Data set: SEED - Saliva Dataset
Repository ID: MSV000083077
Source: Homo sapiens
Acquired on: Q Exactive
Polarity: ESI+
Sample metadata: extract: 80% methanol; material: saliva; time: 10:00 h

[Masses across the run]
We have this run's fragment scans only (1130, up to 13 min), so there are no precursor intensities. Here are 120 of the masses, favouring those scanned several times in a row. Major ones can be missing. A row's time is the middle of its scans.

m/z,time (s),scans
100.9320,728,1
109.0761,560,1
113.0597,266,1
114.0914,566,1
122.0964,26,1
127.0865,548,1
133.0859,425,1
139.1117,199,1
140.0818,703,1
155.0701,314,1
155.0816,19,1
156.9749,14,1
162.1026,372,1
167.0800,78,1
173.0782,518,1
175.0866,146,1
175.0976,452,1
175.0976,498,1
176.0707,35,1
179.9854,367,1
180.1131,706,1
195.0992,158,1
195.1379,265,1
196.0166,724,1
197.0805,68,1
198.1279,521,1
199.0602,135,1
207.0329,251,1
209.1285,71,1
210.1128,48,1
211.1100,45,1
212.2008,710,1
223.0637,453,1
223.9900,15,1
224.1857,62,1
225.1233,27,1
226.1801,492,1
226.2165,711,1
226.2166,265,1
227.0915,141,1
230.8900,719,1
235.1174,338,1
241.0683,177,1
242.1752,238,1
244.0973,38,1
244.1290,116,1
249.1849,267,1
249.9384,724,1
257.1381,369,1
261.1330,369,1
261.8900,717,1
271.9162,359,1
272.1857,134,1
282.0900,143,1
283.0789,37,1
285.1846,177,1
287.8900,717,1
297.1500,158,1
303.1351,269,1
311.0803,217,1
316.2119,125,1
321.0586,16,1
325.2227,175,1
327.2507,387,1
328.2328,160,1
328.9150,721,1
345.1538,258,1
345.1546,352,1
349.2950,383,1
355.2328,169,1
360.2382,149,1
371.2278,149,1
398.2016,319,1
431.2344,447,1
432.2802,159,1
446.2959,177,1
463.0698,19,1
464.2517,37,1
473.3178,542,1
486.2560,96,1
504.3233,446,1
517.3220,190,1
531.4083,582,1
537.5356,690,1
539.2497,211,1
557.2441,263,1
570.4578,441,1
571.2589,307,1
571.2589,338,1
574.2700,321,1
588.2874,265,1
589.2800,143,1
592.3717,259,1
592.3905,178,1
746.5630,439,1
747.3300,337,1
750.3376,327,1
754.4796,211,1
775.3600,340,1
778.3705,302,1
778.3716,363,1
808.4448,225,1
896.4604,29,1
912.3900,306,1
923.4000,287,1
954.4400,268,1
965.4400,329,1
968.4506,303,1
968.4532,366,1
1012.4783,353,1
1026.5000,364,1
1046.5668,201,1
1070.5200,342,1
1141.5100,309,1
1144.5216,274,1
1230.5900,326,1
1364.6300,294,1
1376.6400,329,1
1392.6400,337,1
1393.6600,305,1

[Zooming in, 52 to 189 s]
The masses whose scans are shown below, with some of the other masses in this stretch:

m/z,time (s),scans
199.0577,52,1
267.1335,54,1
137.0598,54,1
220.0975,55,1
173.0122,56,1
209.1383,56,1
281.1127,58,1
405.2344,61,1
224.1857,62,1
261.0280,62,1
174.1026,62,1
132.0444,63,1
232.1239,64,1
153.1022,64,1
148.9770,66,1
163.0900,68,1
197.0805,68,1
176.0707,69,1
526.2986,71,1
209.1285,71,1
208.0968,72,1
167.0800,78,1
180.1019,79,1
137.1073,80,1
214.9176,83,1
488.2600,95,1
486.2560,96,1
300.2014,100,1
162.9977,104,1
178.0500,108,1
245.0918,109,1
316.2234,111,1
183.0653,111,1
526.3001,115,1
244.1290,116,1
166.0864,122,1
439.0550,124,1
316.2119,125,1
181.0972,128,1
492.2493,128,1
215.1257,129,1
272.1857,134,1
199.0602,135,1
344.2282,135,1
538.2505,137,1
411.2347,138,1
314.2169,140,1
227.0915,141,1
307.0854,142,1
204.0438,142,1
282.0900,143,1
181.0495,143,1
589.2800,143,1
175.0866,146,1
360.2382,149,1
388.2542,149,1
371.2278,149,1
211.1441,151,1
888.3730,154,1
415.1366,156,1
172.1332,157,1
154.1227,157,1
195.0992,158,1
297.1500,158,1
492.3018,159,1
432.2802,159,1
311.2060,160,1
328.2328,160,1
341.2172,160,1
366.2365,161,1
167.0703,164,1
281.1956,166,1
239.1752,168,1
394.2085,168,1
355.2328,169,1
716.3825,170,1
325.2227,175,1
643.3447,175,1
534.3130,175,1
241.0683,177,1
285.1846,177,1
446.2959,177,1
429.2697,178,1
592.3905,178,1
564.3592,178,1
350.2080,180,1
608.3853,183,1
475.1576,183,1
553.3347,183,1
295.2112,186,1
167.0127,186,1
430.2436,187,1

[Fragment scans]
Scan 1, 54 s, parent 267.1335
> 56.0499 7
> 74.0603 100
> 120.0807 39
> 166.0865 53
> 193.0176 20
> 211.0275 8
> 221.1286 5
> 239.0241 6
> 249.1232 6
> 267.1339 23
Level 2: H-Thr-Phe-OH | C13H18N2O4 | [M+H]+ | CC(O)C(N)C(=O)NC(Cc1ccccc1)C(=O)O. Belongs to Organic acids and derivatives > Carboxylic acids and derivatives.
Fragment ions: 56.0499 C3H6N+; 74.0603 C3H8NO+; 120.0807 C8H10N+ phenylalanine immonium; 166.0865 C9H12NO2+ from *NC(Cc1ccccc1)C(=O)O; 221.1286 C12H17N2O2+; 249.1232 C13H17N2O3+; 267.1339 precursor

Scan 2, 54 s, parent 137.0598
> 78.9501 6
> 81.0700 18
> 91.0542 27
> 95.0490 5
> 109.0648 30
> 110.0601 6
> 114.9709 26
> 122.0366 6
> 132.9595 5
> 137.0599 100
The ion is C8H9O2+.
Ranked candidates for C8H8O2 [M+H]+: Phenylacetic acid, O=C(O)Cc1ccccc1 (0.10); 5-[(E)-but-2-enylidene]furan-2-one, CC=CC=C1C=CC(=O)O1 (0.03); other (0.87)
Fragment ions: 81.0700 C6H9+; 91.0542 C7H7+; 95.0490 C6H7O+; 109.0648 C7H9O+; 122.0366 C7H6O2+•; 137.0599 precursor

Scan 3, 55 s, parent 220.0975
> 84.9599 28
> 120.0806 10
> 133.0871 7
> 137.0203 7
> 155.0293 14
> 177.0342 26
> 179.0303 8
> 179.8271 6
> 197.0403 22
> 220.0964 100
Fragments with one fitting formula: 120.0806 C8H10N+.

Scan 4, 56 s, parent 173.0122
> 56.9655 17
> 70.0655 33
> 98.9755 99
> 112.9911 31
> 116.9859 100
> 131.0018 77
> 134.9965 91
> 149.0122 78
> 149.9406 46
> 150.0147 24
Probably not a sample metabolite as such: calcium adduct ion, CaC5H9O4+.

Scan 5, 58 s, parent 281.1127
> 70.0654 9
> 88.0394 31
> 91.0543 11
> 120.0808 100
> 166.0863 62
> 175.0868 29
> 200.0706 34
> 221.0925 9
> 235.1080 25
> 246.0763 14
[M+H]+, C13H16N2O5, c1ccccc1CC(N=C(O)C(N)CC(=O)O)C(=O)O, Asp-Phe [level 2] Isomers are not excluded. Belongs to Carboxylic acids and derivatives.
Fragment ions: 88.0394 C3H6NO2+; 91.0543 C7H7+ benzyl/tropylium; 120.0808 C8H10N+ phenylalanine immonium; 166.0863 C9H12NO2+; 175.0868 C10H11N2O+; 200.0706 C12H10NO2+; 221.0925 C11H13N2O3+ from *C(N)C(O)=NC(Cc1ccccc1)C(=O)O; 235.1080 C12H15N2O3+; 246.0763 C13H12NO4+

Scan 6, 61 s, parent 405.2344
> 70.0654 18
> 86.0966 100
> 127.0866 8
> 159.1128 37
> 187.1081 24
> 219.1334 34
C17H33N4O7+; most likely C17H32N4O7 as [M+H]+. No structure assigned. Class: Polypeptides.
Ranked candidates for C17H32N4O7 [M+H]+: CC(C)CC(NC(=O)C(NC(=O)C(N)CO)C(C)C)C(=O)NC(CO)C(=O)O (0.44); CCC(C)C(NC(=O)C(NC(=O)C(N)CO)C(C)C)C(=O)NC(CO)C(=O)O (in silico) (0.04); other (0.52)
Fragment ions: 70.0654 C4H8N+; 86.0966 C5H12N+; 127.0866 C6H11N2O+; 159.1128 C7H15N2O2+; 187.1081 C8H15N2O3+; 219.1334 C9H19N2O4+

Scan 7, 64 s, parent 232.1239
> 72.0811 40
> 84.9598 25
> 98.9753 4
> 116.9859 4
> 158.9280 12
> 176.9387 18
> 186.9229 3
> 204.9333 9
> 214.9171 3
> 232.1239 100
Unassigned.

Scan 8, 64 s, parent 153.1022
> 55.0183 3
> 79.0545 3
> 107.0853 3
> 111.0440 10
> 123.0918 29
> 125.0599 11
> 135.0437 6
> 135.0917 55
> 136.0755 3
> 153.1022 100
The ion is C8H13N2O+.
Fragment ions: 55.0183 C3H3O+; 79.0545 C6H7+; 123.0918 C7H11N2+; 135.0917 C8H11N2+; 136.0755 C8H10NO+; 153.1022 precursor

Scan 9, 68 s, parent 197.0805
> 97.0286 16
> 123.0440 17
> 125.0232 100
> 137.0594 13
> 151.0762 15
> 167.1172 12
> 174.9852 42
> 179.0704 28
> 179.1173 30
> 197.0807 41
The ion is C10H13O4+.
Fragment ions: 97.0286 C5H5O2+; 123.0440 C7H7O2+; 125.0232 C6H5O3+; 137.0594 C8H9O2+; 151.0762 C9H11O2+; 179.0704 C10H11O3+; 197.0807 precursor

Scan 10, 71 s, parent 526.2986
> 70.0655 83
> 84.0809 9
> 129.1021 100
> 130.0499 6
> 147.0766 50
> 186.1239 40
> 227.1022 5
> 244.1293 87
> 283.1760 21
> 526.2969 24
C23H40N7O7+; most likely C23H39N7O7 as [M+H]+. No structure assigned. Class: Polypeptides.
Ranked candidates for C23H39N7O7 [M+H]+: NCCCCC(NC(=O)CNC(=O)C1CCCN1)C(=O)N1CCCC1C(=O)NC(CCC(N)=O)C(=O)O (in silico) (0.17); NCCCCC(NC(=O)C1CCCN1C(=O)CN)C(=O)N1CCCC1C(=O)NC(CCC(N)=O)C(=O)O (in silico) (0.03); other (0.80)
Fragment ions: 70.0655 C4H8N+; 84.0809 C5H10N+; 129.1021 C6H13N2O+; 130.0499 C5H8NO3+; 147.0766 C5H11N2O3+; 186.1239 C8H16N3O2+; 227.1022 C10H15N2O4+; 244.1293 C10H18N3O4+; 526.2969 precursor

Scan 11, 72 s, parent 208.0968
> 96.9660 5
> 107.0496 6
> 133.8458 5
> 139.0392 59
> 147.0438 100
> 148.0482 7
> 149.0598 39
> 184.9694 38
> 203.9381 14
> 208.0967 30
The ion is C11H14NO3+.
Fragment ions: 107.0496 C7H7O+; 139.0392 C7H7O3+; 147.0438 C9H7O2+; 149.0598 C9H9O2+; 208.0967 precursor

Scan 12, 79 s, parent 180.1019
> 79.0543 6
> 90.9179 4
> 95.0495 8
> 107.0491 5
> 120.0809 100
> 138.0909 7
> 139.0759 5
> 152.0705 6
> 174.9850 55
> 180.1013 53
The ion is C10H14NO2+.
Fragment ions: 79.0543 C6H7+; 95.0495 C6H7O+; 107.0491 C7H7O+; 120.0809 C8H10N+; 138.0909 C8H12NO+; 139.0759 C8H11O2+; 152.0705 C8H10NO2+; 180.1013 precursor

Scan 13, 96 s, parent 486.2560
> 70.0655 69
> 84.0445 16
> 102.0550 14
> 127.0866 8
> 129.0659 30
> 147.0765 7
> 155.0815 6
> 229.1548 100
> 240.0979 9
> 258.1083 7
The ion is C21H36N5O8+.
Fragment ions: 70.0655 C4H8N+; 84.0445 C4H6NO+; 102.0550 C4H8NO2+; 127.0866 C6H11N2O+; 129.0659 C5H9N2O2+; 147.0765 C5H11N2O3+; 155.0815 C7H11N2O2+; 229.1548 C11H21N2O3+; 240.0979 C10H14N3O4+; 258.1083 C10H16N3O5+

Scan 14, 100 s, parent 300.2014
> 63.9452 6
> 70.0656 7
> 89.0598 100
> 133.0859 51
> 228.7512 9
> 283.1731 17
Hexaethylene glycol, OCCOCCOCCOCCOCCOCCO; C12H26O7, [M+NH4]+. No standard was run. Class: Organooxygen compounds.
Ranked candidates for C12H26O7 [M+NH4]+: Hexaethylene glycol, OCCOCCOCCOCCOCCOCCO (0.94); other (0.06)
Fragment ions: 89.0598 C4H9O2+ from *CCOCCO; 133.0859 C6H13O3+ from *CCOCCOCCO

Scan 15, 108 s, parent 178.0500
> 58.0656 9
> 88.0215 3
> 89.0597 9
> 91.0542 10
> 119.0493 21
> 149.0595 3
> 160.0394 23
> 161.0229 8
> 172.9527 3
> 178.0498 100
The ion is C9H8NO3+.
Fragment ions: 91.0542 C7H7+; 119.0493 C8H7O+; 160.0394 C9H6NO2+; 161.0229 C9H5O3+; 178.0498 precursor

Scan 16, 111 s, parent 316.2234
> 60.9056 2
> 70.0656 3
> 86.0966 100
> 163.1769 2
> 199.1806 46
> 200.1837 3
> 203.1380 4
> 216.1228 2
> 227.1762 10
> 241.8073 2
C15H30N3O4+; most likely C15H29N3O4 as [M+H]+. No structure assigned. Class: Polypeptides.
Ranked candidates for C15H29N3O4 [M+H]+: Ile-Ile-Ala, CCC(C)C(N)C(=O)NC(C(=O)NC(C)C(=O)O)C(C)CC (0.09); Leu-Leu-Ala, CC(C)CC(N)C(=O)NC(CC(C)C)C(=O)NC(C)C(=O)O (0.06); Ile-Leu-Ala, CCC(C)C(N)C(=O)NC(CC(C)C)C(=O)NC(C)C(=O)O (0.06); Leu-Ile-Ala, CCC(C)C(NC(=O)C(N)CC(C)C)C(=O)NC(C)C(=O)O (0.05); other (0.74)
Fragment ions: 86.0966 C5H12N+; 199.1806 C11H23N2O+; 227.1762 C12H23N2O2+

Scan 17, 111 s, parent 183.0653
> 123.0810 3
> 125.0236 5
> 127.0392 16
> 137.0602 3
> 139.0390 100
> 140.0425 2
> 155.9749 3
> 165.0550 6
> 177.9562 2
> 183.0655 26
C9H11O4+; most likely C9H10O4 as [M+H]+. No structure assigned.
Ranked candidates for C9H10O4 [M+H]+: 2-(hydroxymethyl)-2,3-dihydro-1,4-benzodioxin-6-ol, OCC1COc2cc(O)ccc2O1 (0.04); 3-(2,4,6-trihydroxyphenyl)propanal, O=CCCc1c(O)cc(O)cc1O (0.03); 3,4-dihydro-2H-chromene-3,5,7-triol, Oc1cc(O)c2c(c1)OCC(O)C2 (0.03); other (0.90)
Fragment ions: 125.0236 C6H5O3+; 127.0392 C6H7O3+; 139.0390 C7H7O3+; 165.0550 C9H9O3+; 183.0655 precursor

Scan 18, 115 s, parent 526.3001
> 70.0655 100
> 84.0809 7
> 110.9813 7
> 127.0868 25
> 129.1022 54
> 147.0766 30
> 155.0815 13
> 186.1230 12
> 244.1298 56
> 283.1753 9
C23H40N7O7+; most likely C23H39N7O7 as [M+H]+. No structure assigned. Class: Polypeptides.
Ranked candidates for C23H39N7O7 [M+H]+: NCCCCC(NC(=O)CNC(=O)C1CCCN1)C(=O)N1CCCC1C(=O)NC(CCC(N)=O)C(=O)O (in silico) (0.17); NCCCCC(NC(=O)C1CCCN1C(=O)CN)C(=O)N1CCCC1C(=O)NC(CCC(N)=O)C(=O)O (in silico) (0.03); other (0.80)
Fragment ions: 70.0655 C4H8N+; 84.0809 C5H10N+; 127.0868 C6H11N2O+; 129.1022 C6H13N2O+; 147.0766 C5H11N2O3+; 155.0815 C7H11N2O2+; 186.1230 C8H16N3O2+; 283.1753 C12H27O7+

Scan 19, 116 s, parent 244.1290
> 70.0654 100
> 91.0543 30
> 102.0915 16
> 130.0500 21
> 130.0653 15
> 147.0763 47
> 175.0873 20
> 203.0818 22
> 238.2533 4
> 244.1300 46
The ion is C10H18N3O4+. Class: Carboxylic acids and derivatives.
Fragment ions: 70.0654 C4H8N+; 91.0543 C7H7+; 102.0915 C5H12NO+; 130.0500 C5H8NO3+; 130.0653 C9H8N+; 147.0763 C5H11N2O3+; 244.1300 precursor

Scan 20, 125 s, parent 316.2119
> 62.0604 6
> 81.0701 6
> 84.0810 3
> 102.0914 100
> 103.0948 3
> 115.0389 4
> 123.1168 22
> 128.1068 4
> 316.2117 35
C16H30NO5+; most likely C16H29NO5 as [M+H]+. No structure assigned. Class: Fatty Acyls.
Ranked candidates for C16H29NO5 [M+H]+: COC(=O)CCC(=O)OCCN1C(C)(C)CC(O)CC1(C)C (0.11); CC1(C)CC(OC(=O)CCCC(=O)O)CC(C)(C)N1CCO (in silico) (0.03); COC(=O)CCC(=O)OC1CC(C)(C)N(CCO)C(C)(C)C1 (in silico) (0.03); other (0.83)
Fragment ions: 62.0604 C2H8NO+; 81.0701 C6H9+; 102.0914 C5H12NO+; 123.1168 C9H15+; 128.1068 C7H14NO+; 316.2117 precursor

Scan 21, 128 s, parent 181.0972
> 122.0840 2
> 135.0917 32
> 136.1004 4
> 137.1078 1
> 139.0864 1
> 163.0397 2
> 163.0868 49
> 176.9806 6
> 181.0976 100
The ion is C9H13N2O2+.
Fragment ions: 135.0917 C8H11N2+; 163.0868 C9H11N2O+; 181.0976 precursor

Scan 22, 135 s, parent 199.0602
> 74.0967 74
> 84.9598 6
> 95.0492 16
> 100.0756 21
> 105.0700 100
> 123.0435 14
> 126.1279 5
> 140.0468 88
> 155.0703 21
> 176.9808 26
Likely Syringic acid, COc1cc(C(=O)O)cc(OC)c1O (C9H10O5, [M+H]+). Class: Benzene and substituted derivatives.
Ranked candidates for C9H10O5 [M+H]+: Syringic acid, COc1cc(C(=O)O)cc(OC)c1O (0.73); 3-Hydroxy-4,5-dimethoxybenzoic acid, COc1cc(C(=O)O)cc(O)c1OC (0.05); other (0.22)
Fragment ions: 95.0492 C6H7O+; 123.0435 C7H7O2+; 140.0468 C7H8O3+•; 155.0703 C8H11O3+

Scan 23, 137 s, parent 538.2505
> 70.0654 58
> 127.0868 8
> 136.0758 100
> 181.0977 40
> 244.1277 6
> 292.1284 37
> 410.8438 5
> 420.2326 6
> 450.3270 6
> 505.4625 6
Tentative composition C24H36N5O9+.
Fragment ions: 70.0654 C4H8N+; 127.0868 C6H11N2O+; 136.0758 C8H10NO+; 181.0977 C9H13N2O2+; 292.1284 C14H18N3O4+

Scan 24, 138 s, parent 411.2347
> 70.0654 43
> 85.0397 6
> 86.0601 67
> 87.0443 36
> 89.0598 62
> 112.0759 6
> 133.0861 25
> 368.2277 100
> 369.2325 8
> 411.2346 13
Fragments with one fitting formula: 133.0861 C6H13O3+, 112.0759 C6H10NO+, 89.0598 C4H9O2+, 87.0443 C4H7O2+, 86.0601 C4H8NO+, 85.0397 C3H5N2O+, 70.0654 C4H8N+. Tentative formulas, best first: C17H35N2O9+ 0.19.

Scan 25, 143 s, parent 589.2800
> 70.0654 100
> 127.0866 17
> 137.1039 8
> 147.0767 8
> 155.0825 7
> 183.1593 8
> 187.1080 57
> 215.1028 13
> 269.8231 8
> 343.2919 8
C24H41N6O11+; most likely C24H40N6O11 as [M+H]+. No structure assigned. A better scan would help confirm this.
Fragment ions: 70.0654 C4H8N+; 127.0866 C6H11N2O+; 147.0767 C5H11N2O3+; 155.0825 C7H11N2O2+; 187.1080 C8H15N2O3+; 215.1028 C9H15N2O4+

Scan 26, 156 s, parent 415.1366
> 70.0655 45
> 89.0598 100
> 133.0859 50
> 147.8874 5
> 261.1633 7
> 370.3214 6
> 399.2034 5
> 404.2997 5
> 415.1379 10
Fragments with one fitting formula: 133.0859 C6H13O3+, 89.0598 C4H9O2+, 70.0655 C4H8N+. Tentative formulas, best first: C18H27N2O5S2+ 0.09.

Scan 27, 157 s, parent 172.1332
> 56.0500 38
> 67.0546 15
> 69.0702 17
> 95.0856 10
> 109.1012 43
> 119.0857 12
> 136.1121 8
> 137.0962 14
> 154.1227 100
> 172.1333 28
C9H18NO2+; most likely C9H17NO2 as [M+H]+. No structure assigned.
Fragment ions: 56.0500 C3H6N+; 67.0546 C5H7+; 69.0702 C5H9+; 95.0856 C7H11+; 109.1012 C8H13+; 119.0857 C9H11+; 136.1121 C9H14N+; 137.0962 C9H13O+; 154.1227 C9H16NO+; 172.1333 precursor

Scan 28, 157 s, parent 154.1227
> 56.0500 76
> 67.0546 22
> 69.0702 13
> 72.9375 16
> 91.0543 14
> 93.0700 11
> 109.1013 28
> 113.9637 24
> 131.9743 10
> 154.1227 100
Elutes with scan 27, and together they fit one molecule, C9H17NO2, as [M+H]+ there and [M+H-H2O]+ here. That would make the ion C9H16NO+.
Ranked candidates for C9H17NO2 [M+H-H2O]+: gabapentin, NCC1(CC(=O)O)CCCCC1 (0.21); 9-iminononanoic acid, N=CCCCCCCCC(=O)O (0.04); other (0.75)
Fragment ions: 56.0500 C3H6N+; 67.0546 C5H7+; 69.0702 C5H9+; 91.0543 C7H7+; 93.0700 C7H9+; 109.1013 C8H13+; 154.1227 precursor

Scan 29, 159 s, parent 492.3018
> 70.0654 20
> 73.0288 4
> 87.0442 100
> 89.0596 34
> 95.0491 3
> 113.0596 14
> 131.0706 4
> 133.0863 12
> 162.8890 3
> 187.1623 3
The ion is C20H46NO12+. Class: Organooxygen compounds.
Fragment ions: 73.0288 C3H5O2+; 87.0442 C4H7O2+; 89.0596 C4H9O2+; 113.0596 C6H9O2+; 131.0706 C6H11O3+; 133.0863 C6H13O3+

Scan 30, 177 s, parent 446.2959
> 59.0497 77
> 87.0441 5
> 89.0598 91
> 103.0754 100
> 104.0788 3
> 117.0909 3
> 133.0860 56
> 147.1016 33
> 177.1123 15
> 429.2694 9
Likely nonaethylene glycol monomethyl ether, COCCOCCOCCOCCOCCOCCOCCOCCOCCO (C19H40O10, [M+NH4]+). Class: Organooxygen compounds.
Ranked candidates for C19H40O10 [M+NH4]+: nonaethylene glycol monomethyl ether, COCCOCCOCCOCCOCCOCCOCCOCCOCCO (0.74); other (0.26)
Fragment ions: 59.0497 C3H7O+; 87.0441 C4H7O2+; 89.0598 C4H9O2+; 103.0754 C5H11O2+ from *CCOCCOC; 133.0860 C6H13O3+; 147.1016 C7H15O3+ from *CCOCCOCCOC; 177.1123 C8H17O4+; 429.2694 C19H41O10+

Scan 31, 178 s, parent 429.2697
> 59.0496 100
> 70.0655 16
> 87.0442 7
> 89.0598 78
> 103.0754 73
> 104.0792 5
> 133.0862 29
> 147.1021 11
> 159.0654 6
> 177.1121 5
Comes out with scan 30, and together they fit one molecule, C19H40O10, as [M+NH4]+ there and [M+H]+ here. Without that clue: Fragments with one fitting formula: 159.0654 C7H11O4+, 147.1021 C7H15O3+, 133.0862 C6H13O3+, 103.0754 C5H11O2+, 89.0598 C4H9O2+, 87.0442 C4H7O2+, 70.0655 C4H8N+, 59.0496 C3H7O+.

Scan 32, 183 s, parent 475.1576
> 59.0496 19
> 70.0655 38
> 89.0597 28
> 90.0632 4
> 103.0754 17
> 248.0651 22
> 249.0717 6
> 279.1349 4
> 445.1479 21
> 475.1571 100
Mass differences fit CH2O to 445.1479. Fragments with one fitting formula: 103.0754 C5H11O2+, 89.0597 C4H9O2+, 70.0655 C4H8N+, 59.0496 C3H7O+.

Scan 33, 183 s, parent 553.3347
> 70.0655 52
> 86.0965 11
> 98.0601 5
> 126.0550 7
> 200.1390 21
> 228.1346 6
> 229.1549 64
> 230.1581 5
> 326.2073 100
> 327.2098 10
[M+H]+ of C26H44N6O7; a weak lead is CCC(C)C(NC(=O)C(N)CC(N)=O)C(=O)N1CCCC1C(=O)N1CCCC1C(=O)NC(CC(C)C)C(=O)O or something close to it. Class: Polypeptides.
Fragment ions: 70.0655 C4H8N+; 86.0965 C5H12N+; 98.0601 C5H8NO+; 126.0550 C6H8NO2+; 200.1390 C9H18N3O2+; 228.1346 C10H18N3O3+; 229.1549 C11H21N2O3+; 326.2073 C16H28N3O4+

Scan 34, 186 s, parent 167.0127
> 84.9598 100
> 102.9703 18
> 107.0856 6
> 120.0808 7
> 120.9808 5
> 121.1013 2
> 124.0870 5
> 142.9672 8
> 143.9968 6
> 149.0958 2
Probably not a sample metabolite as such: calcium adduct ion, CaC5H7N2O2+.

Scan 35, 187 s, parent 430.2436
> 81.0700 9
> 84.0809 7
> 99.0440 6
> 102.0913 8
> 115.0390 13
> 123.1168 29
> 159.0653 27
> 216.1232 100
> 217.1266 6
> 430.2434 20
Likely COC(=O)CCC(=O)OCCN1C(C)(C)CC(OC(=O)CCC(=O)OC)CC1(C)C (C21H35NO8, [M+H]+). Class: Carboxylic acids and derivatives.
Ranked candidates for C21H35NO8 [M+H]+: COC(=O)CCC(=O)OCCN1C(C)(C)CC(OC(=O)CCC(=O)OC)CC1(C)C (0.78); other (0.22)
Fragment ions: 81.0700 C6H9+; 84.0809 C5H10N+ tetrahydropyridinium (piperidine type); 99.0440 C5H7O2+; 102.0913 C5H12NO+; 115.0390 C5H7O3+ from *C(=O)CCC(=O)OC; 123.1168 C9H15+; 159.0653 C7H11O4+ from *CCOC(=O)CCC(=O)OC; 216.1232 C10H18NO4+; 430.2434 precursor

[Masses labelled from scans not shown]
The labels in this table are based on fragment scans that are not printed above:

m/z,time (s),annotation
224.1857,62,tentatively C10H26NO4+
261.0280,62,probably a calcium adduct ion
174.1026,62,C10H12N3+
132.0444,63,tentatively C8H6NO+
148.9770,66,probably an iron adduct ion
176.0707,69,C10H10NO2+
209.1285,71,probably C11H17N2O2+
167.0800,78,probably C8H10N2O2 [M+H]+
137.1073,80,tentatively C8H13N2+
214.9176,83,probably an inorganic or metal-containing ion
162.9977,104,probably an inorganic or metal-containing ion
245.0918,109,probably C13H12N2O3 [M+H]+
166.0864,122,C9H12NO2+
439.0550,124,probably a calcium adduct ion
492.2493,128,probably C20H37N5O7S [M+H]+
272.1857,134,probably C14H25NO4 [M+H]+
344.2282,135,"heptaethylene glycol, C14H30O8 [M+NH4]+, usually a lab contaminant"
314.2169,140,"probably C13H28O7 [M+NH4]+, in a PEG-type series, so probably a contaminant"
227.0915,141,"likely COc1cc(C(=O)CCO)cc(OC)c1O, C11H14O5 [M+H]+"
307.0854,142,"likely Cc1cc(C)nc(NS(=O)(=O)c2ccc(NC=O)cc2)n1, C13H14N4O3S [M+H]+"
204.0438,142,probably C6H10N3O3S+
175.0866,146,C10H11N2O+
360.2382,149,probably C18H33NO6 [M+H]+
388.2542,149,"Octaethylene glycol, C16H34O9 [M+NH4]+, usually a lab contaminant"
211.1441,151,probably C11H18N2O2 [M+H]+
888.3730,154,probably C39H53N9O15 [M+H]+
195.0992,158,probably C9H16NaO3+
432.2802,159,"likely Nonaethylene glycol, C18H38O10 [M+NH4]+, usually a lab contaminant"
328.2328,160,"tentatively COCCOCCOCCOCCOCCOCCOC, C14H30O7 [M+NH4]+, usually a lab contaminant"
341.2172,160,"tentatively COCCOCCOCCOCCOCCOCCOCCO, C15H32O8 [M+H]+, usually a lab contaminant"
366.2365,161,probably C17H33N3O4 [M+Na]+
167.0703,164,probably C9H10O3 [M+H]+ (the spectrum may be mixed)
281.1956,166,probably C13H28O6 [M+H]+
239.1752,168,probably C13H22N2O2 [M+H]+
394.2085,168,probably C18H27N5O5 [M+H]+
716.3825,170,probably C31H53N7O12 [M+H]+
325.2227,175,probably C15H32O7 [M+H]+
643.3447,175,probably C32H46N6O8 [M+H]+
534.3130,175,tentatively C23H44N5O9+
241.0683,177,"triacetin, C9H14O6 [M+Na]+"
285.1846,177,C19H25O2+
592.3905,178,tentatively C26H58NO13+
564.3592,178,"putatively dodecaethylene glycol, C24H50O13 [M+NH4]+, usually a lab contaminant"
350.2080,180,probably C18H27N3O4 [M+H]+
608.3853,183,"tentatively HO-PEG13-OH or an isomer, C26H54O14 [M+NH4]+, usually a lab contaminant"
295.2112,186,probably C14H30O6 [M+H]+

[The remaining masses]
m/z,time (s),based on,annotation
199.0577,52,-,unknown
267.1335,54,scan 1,"putatively H-Thr-Phe-OH, C13H18N2O4 [M+H]+"
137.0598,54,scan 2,C8H9O2+
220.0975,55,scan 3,unknown
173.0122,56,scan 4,probably a calcium adduct ion
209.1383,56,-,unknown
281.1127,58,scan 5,"putatively Asp-Phe, C13H16N2O5 [M+H]+"
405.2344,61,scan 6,probably C17H32N4O7 [M+H]+
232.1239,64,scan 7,unknown
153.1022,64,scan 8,C8H13N2O+
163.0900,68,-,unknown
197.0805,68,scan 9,C10H13O4+
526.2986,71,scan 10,probably C23H39N7O7 [M+H]+
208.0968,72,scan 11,C11H14NO3+
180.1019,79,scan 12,C10H14NO2+
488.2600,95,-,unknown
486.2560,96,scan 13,C21H36N5O8+
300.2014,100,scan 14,"Hexaethylene glycol, C12H26O7 [M+NH4]+, usually a lab contaminant"
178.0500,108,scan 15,C9H8NO3+
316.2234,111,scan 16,probably C15H29N3O4 [M+H]+
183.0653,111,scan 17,probably C9H10O4 [M+H]+
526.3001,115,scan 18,probably C23H39N7O7 [M+H]+
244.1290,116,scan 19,C10H18N3O4+
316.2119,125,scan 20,probably C16H29NO5 [M+H]+
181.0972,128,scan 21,C9H13N2O2+
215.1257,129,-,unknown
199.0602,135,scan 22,"likely Syringic acid, C9H10O5 [M+H]+"
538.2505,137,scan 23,tentatively C24H36N5O9+
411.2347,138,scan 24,unknown
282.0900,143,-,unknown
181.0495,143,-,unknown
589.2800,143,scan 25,probably C24H40N6O11 [M+H]+
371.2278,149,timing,"probably [M+H]+ of the molecule that gives 388.2542 (Octaethylene glycol), usually a lab contaminant"
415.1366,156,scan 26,unknown
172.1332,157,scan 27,probably C9H17NO2 [M+H]+
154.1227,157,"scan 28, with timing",probably [M+H-H2O]+ of the molecule that gives 172.1332 (C9H17NO2)
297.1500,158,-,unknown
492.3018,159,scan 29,C20H46NO12+
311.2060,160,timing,"probably [M+H]+ of the molecule that gives 328.2328 (tentatively COCCOCCOCCOCCOCCOCCOC), usually a lab contaminant"
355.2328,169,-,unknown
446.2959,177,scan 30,"likely nonaethylene glycol monomethyl ether, C19H40O10 [M+NH4]+, usually a lab contaminant"
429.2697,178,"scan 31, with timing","probably [M+H]+ of the molecule that gives 446.2959 (likely nonaethylene glycol monomethyl ether), usually a lab contaminant"
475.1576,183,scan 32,unknown
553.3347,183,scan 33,"tentatively CCC(C)C(NC(=O)C(N)CC(N)=O)C(=O)N1CCCC1C(=O)N1CCCC1C(=O)NC(CC(C)C)C(=O)O or an isomer, C26H44N6O7 [M+H]+"
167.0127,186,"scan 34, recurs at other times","probably a calcium adduct ion (perhaps background, or a peak's tail)"
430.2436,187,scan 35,"likely COC(=O)CCC(=O)OCCN1C(C)(C)CC(OC(=O)CCC(=O)OC)CC1(C)C, C21H35NO8 [M+H]+, usually a lab contaminant"

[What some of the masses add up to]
- At 149 s, 2 masses probably come from one molecule, Octaethylene glycol (C16H34O9), usually a lab contaminant: 388.2542 [M+NH4]+ and 371.2278 [M+H]+.
- At 157 s, 2 masses probably come from one molecule, C9H17NO2: 172.1332 [M+H]+ and 154.1227 [M+H-H2O]+.
- At 160 s, 2 masses probably come from one molecule, tentatively COCCOCCOCCOCCOCCOCCOC (C14H30O7), usually a lab contaminant: 328.2328 [M+NH4]+ and 311.2060 [M+H]+.
- At 177 s, 2 masses probably come from one molecule, likely nonaethylene glycol monomethyl ether (C19H40O10), usually a lab contaminant: 446.2959 [M+NH4]+ and 429.2697 [M+H]+.